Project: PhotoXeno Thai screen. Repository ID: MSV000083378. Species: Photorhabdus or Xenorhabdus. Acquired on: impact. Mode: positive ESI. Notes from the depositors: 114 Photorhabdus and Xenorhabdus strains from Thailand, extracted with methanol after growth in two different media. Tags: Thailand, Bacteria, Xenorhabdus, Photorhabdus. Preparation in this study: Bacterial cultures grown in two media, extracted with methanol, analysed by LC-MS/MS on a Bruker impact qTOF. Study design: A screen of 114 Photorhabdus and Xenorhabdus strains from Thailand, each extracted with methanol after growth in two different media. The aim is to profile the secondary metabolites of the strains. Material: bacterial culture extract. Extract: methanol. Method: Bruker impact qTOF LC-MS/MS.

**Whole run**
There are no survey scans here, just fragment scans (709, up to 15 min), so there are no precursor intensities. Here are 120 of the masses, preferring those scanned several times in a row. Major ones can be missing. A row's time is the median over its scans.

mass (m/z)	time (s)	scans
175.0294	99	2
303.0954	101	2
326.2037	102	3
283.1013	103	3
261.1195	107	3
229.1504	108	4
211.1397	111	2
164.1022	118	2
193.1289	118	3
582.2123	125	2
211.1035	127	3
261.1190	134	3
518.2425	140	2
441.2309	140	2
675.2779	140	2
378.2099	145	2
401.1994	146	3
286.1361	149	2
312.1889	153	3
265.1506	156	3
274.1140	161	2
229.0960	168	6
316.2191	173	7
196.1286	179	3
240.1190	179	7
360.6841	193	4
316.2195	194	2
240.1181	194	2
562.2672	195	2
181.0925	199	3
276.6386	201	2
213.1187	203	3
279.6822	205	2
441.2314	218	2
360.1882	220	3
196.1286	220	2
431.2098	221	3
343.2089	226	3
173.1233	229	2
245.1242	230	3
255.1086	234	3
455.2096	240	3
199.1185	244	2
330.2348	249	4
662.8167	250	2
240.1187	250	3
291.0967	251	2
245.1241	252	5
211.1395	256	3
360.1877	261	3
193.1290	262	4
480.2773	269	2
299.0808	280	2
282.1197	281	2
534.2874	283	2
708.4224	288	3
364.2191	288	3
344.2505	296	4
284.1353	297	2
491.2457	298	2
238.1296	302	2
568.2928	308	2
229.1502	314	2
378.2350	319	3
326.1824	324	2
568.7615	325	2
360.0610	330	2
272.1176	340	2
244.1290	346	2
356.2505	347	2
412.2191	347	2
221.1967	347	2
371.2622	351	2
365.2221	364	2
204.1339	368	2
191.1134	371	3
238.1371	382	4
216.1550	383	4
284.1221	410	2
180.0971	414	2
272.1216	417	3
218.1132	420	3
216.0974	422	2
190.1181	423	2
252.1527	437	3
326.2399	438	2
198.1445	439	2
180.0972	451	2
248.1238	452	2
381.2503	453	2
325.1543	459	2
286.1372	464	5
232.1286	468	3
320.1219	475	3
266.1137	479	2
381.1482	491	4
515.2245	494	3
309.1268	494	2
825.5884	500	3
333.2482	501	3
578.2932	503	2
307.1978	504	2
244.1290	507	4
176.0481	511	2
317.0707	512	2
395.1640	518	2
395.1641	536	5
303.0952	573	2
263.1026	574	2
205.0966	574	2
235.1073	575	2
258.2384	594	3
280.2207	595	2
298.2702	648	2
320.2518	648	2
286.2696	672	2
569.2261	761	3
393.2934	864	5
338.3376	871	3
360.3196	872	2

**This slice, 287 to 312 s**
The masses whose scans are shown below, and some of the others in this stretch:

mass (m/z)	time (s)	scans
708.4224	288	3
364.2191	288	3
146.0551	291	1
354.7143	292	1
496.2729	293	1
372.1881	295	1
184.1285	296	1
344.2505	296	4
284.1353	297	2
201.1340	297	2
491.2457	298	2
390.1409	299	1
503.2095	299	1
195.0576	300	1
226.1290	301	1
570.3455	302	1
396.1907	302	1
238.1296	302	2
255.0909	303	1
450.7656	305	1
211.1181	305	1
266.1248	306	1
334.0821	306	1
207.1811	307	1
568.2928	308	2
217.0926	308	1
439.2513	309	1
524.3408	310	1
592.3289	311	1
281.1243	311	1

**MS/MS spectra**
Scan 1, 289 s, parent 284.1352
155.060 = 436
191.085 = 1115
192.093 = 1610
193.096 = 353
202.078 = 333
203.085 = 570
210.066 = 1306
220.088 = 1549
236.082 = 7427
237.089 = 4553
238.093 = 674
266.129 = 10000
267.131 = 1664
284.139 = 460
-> Reads as calcium adduct ion (CaC13H26NOS+). Estimated probability 0.68.

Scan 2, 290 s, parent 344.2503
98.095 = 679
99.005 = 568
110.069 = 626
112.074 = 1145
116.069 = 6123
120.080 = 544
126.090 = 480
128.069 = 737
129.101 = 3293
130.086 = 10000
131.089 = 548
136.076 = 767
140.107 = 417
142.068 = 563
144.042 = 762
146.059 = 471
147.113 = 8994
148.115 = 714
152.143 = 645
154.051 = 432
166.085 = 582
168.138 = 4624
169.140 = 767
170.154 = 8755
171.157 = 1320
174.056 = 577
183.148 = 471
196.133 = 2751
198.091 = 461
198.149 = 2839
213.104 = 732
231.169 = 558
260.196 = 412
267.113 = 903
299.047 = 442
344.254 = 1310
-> Ion C17H34N3O4+, likely [M+H]+ of C17H33N3O4; structure open. Estimated probability 0.74.
Peaks: 98.095 C6H12N+ | 110.069 C5H8N3+ | 112.074 C6H10NO+ | 116.069 C5H10NO2+ | 126.090 C7H12NO+ | 128.069 C6H10NO2+ | 129.101 C6H13N2O+ | 130.086 C6H12NO2+ | 136.076 C8H10NO+ | 140.107 C8H14NO+ | 144.042 C9H6NO+ | 146.059 C9H8NO+ | 147.113 C6H15N2O2+ (loss of C11H19NO2) | 152.143 C10H18N+ (loss of C7H16N2O4) | 166.085 C9H12NO2+ | 168.138 C10H18NO+ (loss of C7H16N2O3) | 170.154 C10H20NO+ (loss of C7H14N2O3) | 174.056 C10H8NO2+ | 183.148 C10H19N2O+ (loss of C7H15NO3) | 196.133 C11H18NO2+ (loss of C6H16N2O2) | 198.149 C11H20NO2+ (loss of C6H14N2O2) | 231.169 C11H23N2O3+ (loss of C6H11NO) | 260.196 C12H26N3O3+ (loss of C5H8O) | 344.254 C17H34N3O4+ precursor

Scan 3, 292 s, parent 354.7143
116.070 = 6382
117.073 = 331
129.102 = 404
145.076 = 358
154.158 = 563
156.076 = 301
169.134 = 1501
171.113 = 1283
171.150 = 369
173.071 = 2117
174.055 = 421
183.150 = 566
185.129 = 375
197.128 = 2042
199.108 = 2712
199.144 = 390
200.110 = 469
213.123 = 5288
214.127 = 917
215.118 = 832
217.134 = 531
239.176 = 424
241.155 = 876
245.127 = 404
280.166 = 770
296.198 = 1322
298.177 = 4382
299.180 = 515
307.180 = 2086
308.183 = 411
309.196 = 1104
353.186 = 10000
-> Fragments with one fitting formula: 154.158 C10H20N+, 116.070 C5H10NO2+.

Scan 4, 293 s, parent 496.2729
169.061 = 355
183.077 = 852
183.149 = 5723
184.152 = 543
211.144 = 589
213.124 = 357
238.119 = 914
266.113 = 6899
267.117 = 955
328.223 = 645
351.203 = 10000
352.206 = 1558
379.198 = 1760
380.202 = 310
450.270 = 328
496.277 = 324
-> Ion C23H38N5O7+, likely [M+H]+ of C23H37N5O7; structure open. Estimated probability 0.99.
Peaks: 183.077 C8H11N2O3+ | 183.149 C10H19N2O+ | 211.144 C11H19N2O2+ | 496.277 C23H38N5O7+ precursor
Candidates for C23H37N5O7 [M+H]+, with the chance of each: CCC(C)C(NC(=O)C1CCCN1C(=O)CNC(=O)C1CCC(=O)N1)C(=O)NC(C(=O)O)C(C)C (in silico) (0.15) | CC(C)CC(NC(=O)C1CCCN1C(=O)CNC(=O)C1CCC(=O)N1)C(=O)NC(C(=O)O)C(C)C (in silico) (0.04) | none of these (0.81)

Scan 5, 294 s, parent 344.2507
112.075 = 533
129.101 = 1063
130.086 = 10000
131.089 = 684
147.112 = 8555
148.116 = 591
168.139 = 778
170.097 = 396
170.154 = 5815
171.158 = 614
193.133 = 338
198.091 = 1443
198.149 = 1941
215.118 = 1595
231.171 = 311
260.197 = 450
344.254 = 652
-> Ion C17H34N3O4+, likely [M+H]+ of C17H33N3O4; structure open. Estimated probability 0.75.
Peaks: 112.075 C6H10NO+ | 129.101 C6H13N2O+ | 130.086 C6H12NO2+ | 147.112 C6H15N2O2+ (loss of C11H19NO2) | 168.139 C10H18NO+ (loss of C7H16N2O3) | 170.154 C10H20NO+ (loss of C7H14N2O3) | 198.149 C11H20NO2+ (loss of C6H14N2O2) | 344.254 C17H34N3O4+ precursor

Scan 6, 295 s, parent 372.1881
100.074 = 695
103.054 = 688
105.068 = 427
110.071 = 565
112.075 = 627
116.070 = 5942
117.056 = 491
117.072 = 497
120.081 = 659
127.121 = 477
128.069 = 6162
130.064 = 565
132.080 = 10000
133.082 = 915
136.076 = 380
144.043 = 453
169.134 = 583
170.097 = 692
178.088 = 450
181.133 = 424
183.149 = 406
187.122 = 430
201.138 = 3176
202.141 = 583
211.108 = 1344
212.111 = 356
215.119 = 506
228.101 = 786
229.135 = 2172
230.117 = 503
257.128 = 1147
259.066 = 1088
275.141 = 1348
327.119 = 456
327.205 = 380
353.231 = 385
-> Ion formula probably C20H26N3O4+. Estimated probability 0.65.
Peaks: 100.074 C5H10NO+ | 103.054 C8H7+ | 105.068 C8H9+ | 110.071 C5H8N3+ | 112.075 C6H10NO+ | 116.070 C5H10NO2+ | 117.056 C5H9O3+ | 127.121 C7H15N2+ | 128.069 C6H10NO2+ | 130.064 C9H8N+ | 132.080 C9H10N+ | 144.043 C9H6NO+ | 169.134 C9H17N2O+ | 170.097 C12H12N+ | 181.133 C10H17N2O+ (loss of C10H9NO3) | 183.149 C10H19N2O+ (loss of C10H7NO3) | 187.122 C12H15N2+ (loss of C8H11NO4) | 201.138 C13H17N2+ (loss of C7H9NO4) | 215.119 C13H15N2O+ (loss of C7H11NO3) | 228.101 C14H14NO2+ (loss of C6H12N2O2) | 230.117 C14H16NO2+ (loss of C6H10N2O2) | 257.128 C15H17N2O2+ (loss of C5H9NO2)

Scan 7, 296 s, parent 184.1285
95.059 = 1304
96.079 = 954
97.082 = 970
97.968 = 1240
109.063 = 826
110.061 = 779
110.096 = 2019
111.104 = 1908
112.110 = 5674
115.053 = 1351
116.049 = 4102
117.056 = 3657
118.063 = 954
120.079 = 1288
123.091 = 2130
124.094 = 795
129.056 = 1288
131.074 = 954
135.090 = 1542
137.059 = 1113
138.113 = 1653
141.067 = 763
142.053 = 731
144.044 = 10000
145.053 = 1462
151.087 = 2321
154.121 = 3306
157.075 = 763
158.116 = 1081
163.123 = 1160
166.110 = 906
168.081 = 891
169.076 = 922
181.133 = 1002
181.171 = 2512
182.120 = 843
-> Fragments with one fitting formula: 112.110 C7H14N+.

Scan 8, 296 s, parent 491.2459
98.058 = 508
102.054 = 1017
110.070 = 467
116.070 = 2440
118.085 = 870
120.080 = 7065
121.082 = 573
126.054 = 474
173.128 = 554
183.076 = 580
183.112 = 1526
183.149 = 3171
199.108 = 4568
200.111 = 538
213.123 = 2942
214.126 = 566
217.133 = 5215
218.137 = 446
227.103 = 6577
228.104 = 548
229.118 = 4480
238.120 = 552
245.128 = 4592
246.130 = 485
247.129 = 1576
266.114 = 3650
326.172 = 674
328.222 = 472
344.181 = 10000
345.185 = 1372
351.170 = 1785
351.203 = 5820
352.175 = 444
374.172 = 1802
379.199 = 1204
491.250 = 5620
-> Ion C24H35N4O7+, likely [M+H]+ of C24H34N4O7; structure open. A better scan would help confirm this. Estimated probability 0.77.
Peaks: 102.054 C4H8NO2+ | 110.070 C5H8N3+ | 116.070 C5H10NO2+ | 118.085 C5H12NO2+ | 126.054 C6H8NO2+ | 173.128 C8H17N2O2+ | 183.076 C8H11N2O3+ | 183.112 C9H15N2O2+ | 183.149 C10H19N2O+ | 199.108 C9H15N2O3+ | 213.123 C10H17N2O3+ | 217.133 C13H17N2O+ | 245.128 C14H17N2O2+ | 351.170 C21H23N2O3+ | 491.250 C24H35N4O7+ precursor

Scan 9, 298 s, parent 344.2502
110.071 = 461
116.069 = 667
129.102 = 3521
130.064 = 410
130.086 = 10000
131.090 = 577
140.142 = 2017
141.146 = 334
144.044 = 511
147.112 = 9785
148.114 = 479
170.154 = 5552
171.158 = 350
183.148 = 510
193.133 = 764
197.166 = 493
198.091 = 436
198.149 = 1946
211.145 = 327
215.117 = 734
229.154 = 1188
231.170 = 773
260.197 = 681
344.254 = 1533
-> Ion C17H34N3O4+, likely [M+H]+ of C17H33N3O4; structure open. Estimated probability 0.76.
Peaks: 110.071 C5H8N3+ | 116.069 C5H10NO2+ | 129.102 C6H13N2O+ | 130.064 C9H8N+ | 130.086 C6H12NO2+ | 140.142 C9H18N+ | 144.044 C9H6NO+ | 147.112 C6H15N2O2+ (loss of C11H19NO2) | 170.154 C10H20NO+ (loss of C7H14N2O3) | 183.148 C10H19N2O+ (loss of C7H15NO3) | 197.166 C11H21N2O+ (loss of C6H13NO3) | 198.149 C11H20NO2+ (loss of C6H14N2O2) | 229.154 C11H21N2O3+ (loss of C6H13NO) | 231.170 C11H23N2O3+ (loss of C6H11NO) | 344.254 C17H34N3O4+ precursor

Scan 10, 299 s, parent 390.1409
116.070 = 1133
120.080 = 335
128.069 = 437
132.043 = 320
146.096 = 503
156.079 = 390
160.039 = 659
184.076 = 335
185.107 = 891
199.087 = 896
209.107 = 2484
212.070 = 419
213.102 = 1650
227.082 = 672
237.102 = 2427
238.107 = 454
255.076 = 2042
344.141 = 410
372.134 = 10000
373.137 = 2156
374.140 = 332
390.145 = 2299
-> Ion formula probably C22H20N3O4+. Estimated probability 0.51.
Peaks: 116.070 C5H10NO2+ | 128.069 C6H10NO2+ | 146.096 C10H12N+ | 160.039 C9H6NO2+ | 185.107 C12H13N2+ | 199.087 C12H11N2O+ (loss of C10H9NO3) | 209.107 C14H13N2+ (loss of C8H7NO4) | 212.070 C13H10NO2+ (loss of C9H10N2O2) | 213.102 C13H13N2O+ (loss of C9H7NO3) | 237.102 C15H13N2O+ (loss of C7H7NO3) | 344.141 C21H18N3O2+ (loss of CH2O2) | 372.134 C22H18N3O3+ (loss of H2O) | 390.145 C22H20N3O4+ precursor

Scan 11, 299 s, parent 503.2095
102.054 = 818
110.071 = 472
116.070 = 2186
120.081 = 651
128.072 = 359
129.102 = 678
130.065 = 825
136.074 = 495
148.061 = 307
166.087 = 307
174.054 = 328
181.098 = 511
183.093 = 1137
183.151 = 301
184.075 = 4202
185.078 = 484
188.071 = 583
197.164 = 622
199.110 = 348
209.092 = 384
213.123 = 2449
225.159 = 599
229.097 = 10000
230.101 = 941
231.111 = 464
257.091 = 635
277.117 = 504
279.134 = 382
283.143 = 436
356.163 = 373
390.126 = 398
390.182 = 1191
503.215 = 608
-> Fragments with one fitting formula: 116.070 C5H10NO2+, 102.054 C4H8NO2+.

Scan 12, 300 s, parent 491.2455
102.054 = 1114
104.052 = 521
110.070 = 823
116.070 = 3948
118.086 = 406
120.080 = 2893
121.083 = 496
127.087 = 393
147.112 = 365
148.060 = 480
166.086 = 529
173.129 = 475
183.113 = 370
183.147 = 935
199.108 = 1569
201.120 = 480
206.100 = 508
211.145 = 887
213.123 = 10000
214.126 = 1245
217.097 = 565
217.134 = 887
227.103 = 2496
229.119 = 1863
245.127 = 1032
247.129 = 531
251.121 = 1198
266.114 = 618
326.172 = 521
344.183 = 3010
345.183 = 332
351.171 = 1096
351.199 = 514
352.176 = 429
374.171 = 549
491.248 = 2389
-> Ion C24H35N4O7+, likely [M+H]+ of C24H34N4O7; structure open. Estimated probability 0.81.
Peaks: 102.054 C4H8NO2+ | 110.070 C5H8N3+ | 116.070 C5H10NO2+ | 118.086 C5H12NO2+ | 148.060 C5H10NO4+ | 166.086 C9H12NO2+ | 173.129 C8H17N2O2+ | 183.147 C10H19N2O+ | 199.108 C9H15N2O3+ | 201.120 C9H17N2O3+ | 206.100 C8H16NO5+ | 213.123 C10H17N2O3+ | 217.134 C13H17N2O+ | 245.127 C14H17N2O2+ | 251.121 C9H19N2O6+ | 351.171 C21H23N2O3+ | 351.199 C17H27N4O4+ (loss of C7H8O3) | 491.248 C24H35N4O7+ precursor

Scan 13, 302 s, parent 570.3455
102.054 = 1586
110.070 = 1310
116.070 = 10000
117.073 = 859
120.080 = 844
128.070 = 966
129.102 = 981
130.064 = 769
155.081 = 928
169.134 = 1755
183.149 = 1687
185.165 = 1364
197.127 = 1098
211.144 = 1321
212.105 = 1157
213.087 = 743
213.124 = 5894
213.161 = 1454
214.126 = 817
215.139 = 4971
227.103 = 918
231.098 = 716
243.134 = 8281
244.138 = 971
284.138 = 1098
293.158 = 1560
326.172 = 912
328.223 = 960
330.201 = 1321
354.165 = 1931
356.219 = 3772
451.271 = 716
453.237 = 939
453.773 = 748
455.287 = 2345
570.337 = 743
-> Ion C27H48N5O8+, likely [M+H]+ of C27H47N5O8; structure open. Estimated probability 0.94.
Peaks: 102.054 C4H8NO2+ | 110.070 C5H8N3+ | 116.070 C5H10NO2+ | 128.070 C6H10NO2+ | 129.102 C6H13N2O+ | 130.064 C9H8N+ | 155.081 C7H11N2O2+ | 169.134 C9H17N2O+ | 183.149 C10H19N2O+ | 185.165 C10H21N2O+ | 197.127 C10H17N2O2+ | 211.144 C11H19N2O2+ | 212.105 C14H14NO+ | 213.087 C9H13N2O4+ | 215.139 C10H19N2O3+ | 284.138 C16H18N3O2+ | 326.172 C15H24N3O5+ | 354.165 C16H24N3O6+ | 356.219 C17H30N3O5+ | 453.237 C21H33N4O7+ (loss of C6H15NO) | 455.287 C22H39N4O6+ (loss of C5H9NO2)

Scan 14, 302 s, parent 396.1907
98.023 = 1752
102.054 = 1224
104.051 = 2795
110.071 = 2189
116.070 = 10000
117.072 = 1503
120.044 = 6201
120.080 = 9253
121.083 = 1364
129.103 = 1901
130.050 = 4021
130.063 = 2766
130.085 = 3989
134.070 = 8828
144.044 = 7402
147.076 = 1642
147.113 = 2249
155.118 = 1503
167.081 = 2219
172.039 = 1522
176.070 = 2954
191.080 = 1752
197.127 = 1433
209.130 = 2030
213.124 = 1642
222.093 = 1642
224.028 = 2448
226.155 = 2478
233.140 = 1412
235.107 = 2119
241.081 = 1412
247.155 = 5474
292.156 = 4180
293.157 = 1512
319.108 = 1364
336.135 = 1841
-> Ion formula probably C19H30N3O4S+. A better scan would help confirm this. Estimated probability 0.71.
Peaks: 98.023 C4H4NO2+ | 102.054 C4H8NO2+ | 104.051 C4H10NS+ | 110.071 C5H8N3+ | 116.070 C5H10NO2+ | 120.044 C7H6NO+ | 129.103 C6H13N2O+ | 130.050 C5H8NO3+ | 130.063 C9H8N+ | 130.085 C6H12NO2+ | 134.070 C7H8N3+ | 144.044 C9H6NO+ | 147.076 C5H11N2O3+ | 147.113 C6H15N2O2+ | 155.118 C8H15N2O+ | 167.081 C8H11N2O2+ | 176.070 C10H10NO2+ | 191.080 C10H11N2O2+ | 197.127 C10H17N2O2+ (loss of C9H13NO2S) | 222.093 C12H16NOS+ (loss of C7H14N2O3) | 235.107 C12H15N2O3+ (loss of C7H15NOS) | 292.156 C13H26NO4S+ (loss of C6H4N2) | 319.108 C16H19N2O3S+ | 336.135 C16H22N3O3S+ (loss of C3H8O)

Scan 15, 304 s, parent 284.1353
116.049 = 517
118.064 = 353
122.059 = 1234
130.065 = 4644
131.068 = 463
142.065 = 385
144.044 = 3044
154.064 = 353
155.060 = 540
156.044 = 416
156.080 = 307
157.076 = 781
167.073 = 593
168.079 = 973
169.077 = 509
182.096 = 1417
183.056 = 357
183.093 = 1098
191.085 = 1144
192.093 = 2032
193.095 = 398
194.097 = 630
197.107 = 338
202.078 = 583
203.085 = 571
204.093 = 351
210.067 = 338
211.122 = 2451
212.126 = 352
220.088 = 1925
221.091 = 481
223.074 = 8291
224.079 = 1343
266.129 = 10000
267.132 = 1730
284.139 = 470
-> Reads as calcium adduct ion (CaC10H25N2O3Na+). Estimated probability 0.51.

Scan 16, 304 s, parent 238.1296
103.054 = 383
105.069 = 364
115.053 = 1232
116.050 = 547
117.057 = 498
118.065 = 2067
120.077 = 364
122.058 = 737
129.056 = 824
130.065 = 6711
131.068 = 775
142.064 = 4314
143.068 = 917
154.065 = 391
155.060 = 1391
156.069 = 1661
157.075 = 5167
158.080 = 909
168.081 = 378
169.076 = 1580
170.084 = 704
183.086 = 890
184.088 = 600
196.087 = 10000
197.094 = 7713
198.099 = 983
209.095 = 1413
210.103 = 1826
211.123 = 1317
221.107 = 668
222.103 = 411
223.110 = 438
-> Tentative formulas, best first: C15H16N3+ 0.57. Top candidate: [M+H]+ of C15H15N3. Assuming C15H16N3+: assigned product ions: 222.103 C14H12N3+, 221.107 C15H13N2+, 211.123 C14H15N2+, 210.103 C13H12N3+, 196.087 C12H10N3+, 184.088 C11H10N3+, 169.076 C11H9N2+, 157.075 C10H9N2+, 155.060 C10H7N2+, 142.064 C10H8N+, 130.065 C9H8N+, 118.065 C8H8N+, 116.050 C8H6N+, 115.053 C9H7+.

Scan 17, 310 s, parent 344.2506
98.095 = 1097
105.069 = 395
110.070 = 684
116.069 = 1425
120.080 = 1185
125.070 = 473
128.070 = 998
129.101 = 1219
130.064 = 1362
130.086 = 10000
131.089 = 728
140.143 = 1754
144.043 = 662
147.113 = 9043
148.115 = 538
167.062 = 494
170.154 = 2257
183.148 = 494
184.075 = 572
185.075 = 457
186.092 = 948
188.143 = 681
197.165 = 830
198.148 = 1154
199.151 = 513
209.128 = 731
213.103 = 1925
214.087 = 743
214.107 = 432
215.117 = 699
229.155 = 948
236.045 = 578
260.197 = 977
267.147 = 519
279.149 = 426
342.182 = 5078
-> Ion C17H34N3O4+, likely [M+H]+ of C17H33N3O4; structure open. Estimated probability 0.73.
Peaks: 98.095 C6H12N+ | 110.070 C5H8N3+ | 116.069 C5H10NO2+ | 125.070 C6H9N2O+ | 128.070 C6H10NO2+ | 129.101 C6H13N2O+ | 130.064 C9H8N+ | 130.086 C6H12NO2+ | 140.143 C9H18N+ | 144.043 C9H6NO+ | 147.113 C6H15N2O2+ (loss of C11H19NO2) | 170.154 C10H20NO+ (loss of C7H14N2O3) | 183.148 C10H19N2O+ (loss of C7H15NO3) | 184.075 C12H10NO+ | 186.092 C12H12NO+ | 188.143 C13H18N+ | 197.165 C11H21N2O+ (loss of C6H13NO3) | 198.148 C11H20NO2+ (loss of C6H14N2O2)

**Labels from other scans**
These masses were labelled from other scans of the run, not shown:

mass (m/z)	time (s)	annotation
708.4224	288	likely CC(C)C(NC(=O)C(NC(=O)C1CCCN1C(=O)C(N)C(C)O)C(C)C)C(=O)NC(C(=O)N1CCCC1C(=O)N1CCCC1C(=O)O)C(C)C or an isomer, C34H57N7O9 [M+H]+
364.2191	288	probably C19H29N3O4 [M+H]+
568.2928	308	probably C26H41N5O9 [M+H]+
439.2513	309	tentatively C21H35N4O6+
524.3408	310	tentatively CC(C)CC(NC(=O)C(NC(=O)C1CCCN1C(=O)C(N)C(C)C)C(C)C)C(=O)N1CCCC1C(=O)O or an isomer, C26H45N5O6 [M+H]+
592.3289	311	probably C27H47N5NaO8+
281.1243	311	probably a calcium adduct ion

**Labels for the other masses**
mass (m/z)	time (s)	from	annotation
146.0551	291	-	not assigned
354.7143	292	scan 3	not assigned
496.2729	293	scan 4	probably C23H37N5O7 [M+H]+
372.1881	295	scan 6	tentatively C20H26N3O4+
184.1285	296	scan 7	not assigned
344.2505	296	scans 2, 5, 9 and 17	probably C17H33N3O4 [M+H]+
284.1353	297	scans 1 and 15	probably a calcium adduct ion
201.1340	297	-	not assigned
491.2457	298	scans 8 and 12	probably C24H34N4O7 [M+H]+
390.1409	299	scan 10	tentatively C22H20N3O4+
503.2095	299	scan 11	not assigned
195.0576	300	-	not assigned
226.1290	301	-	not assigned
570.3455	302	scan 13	probably C27H47N5O8 [M+H]+
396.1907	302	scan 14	tentatively C19H30N3O4S+
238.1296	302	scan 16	not assigned
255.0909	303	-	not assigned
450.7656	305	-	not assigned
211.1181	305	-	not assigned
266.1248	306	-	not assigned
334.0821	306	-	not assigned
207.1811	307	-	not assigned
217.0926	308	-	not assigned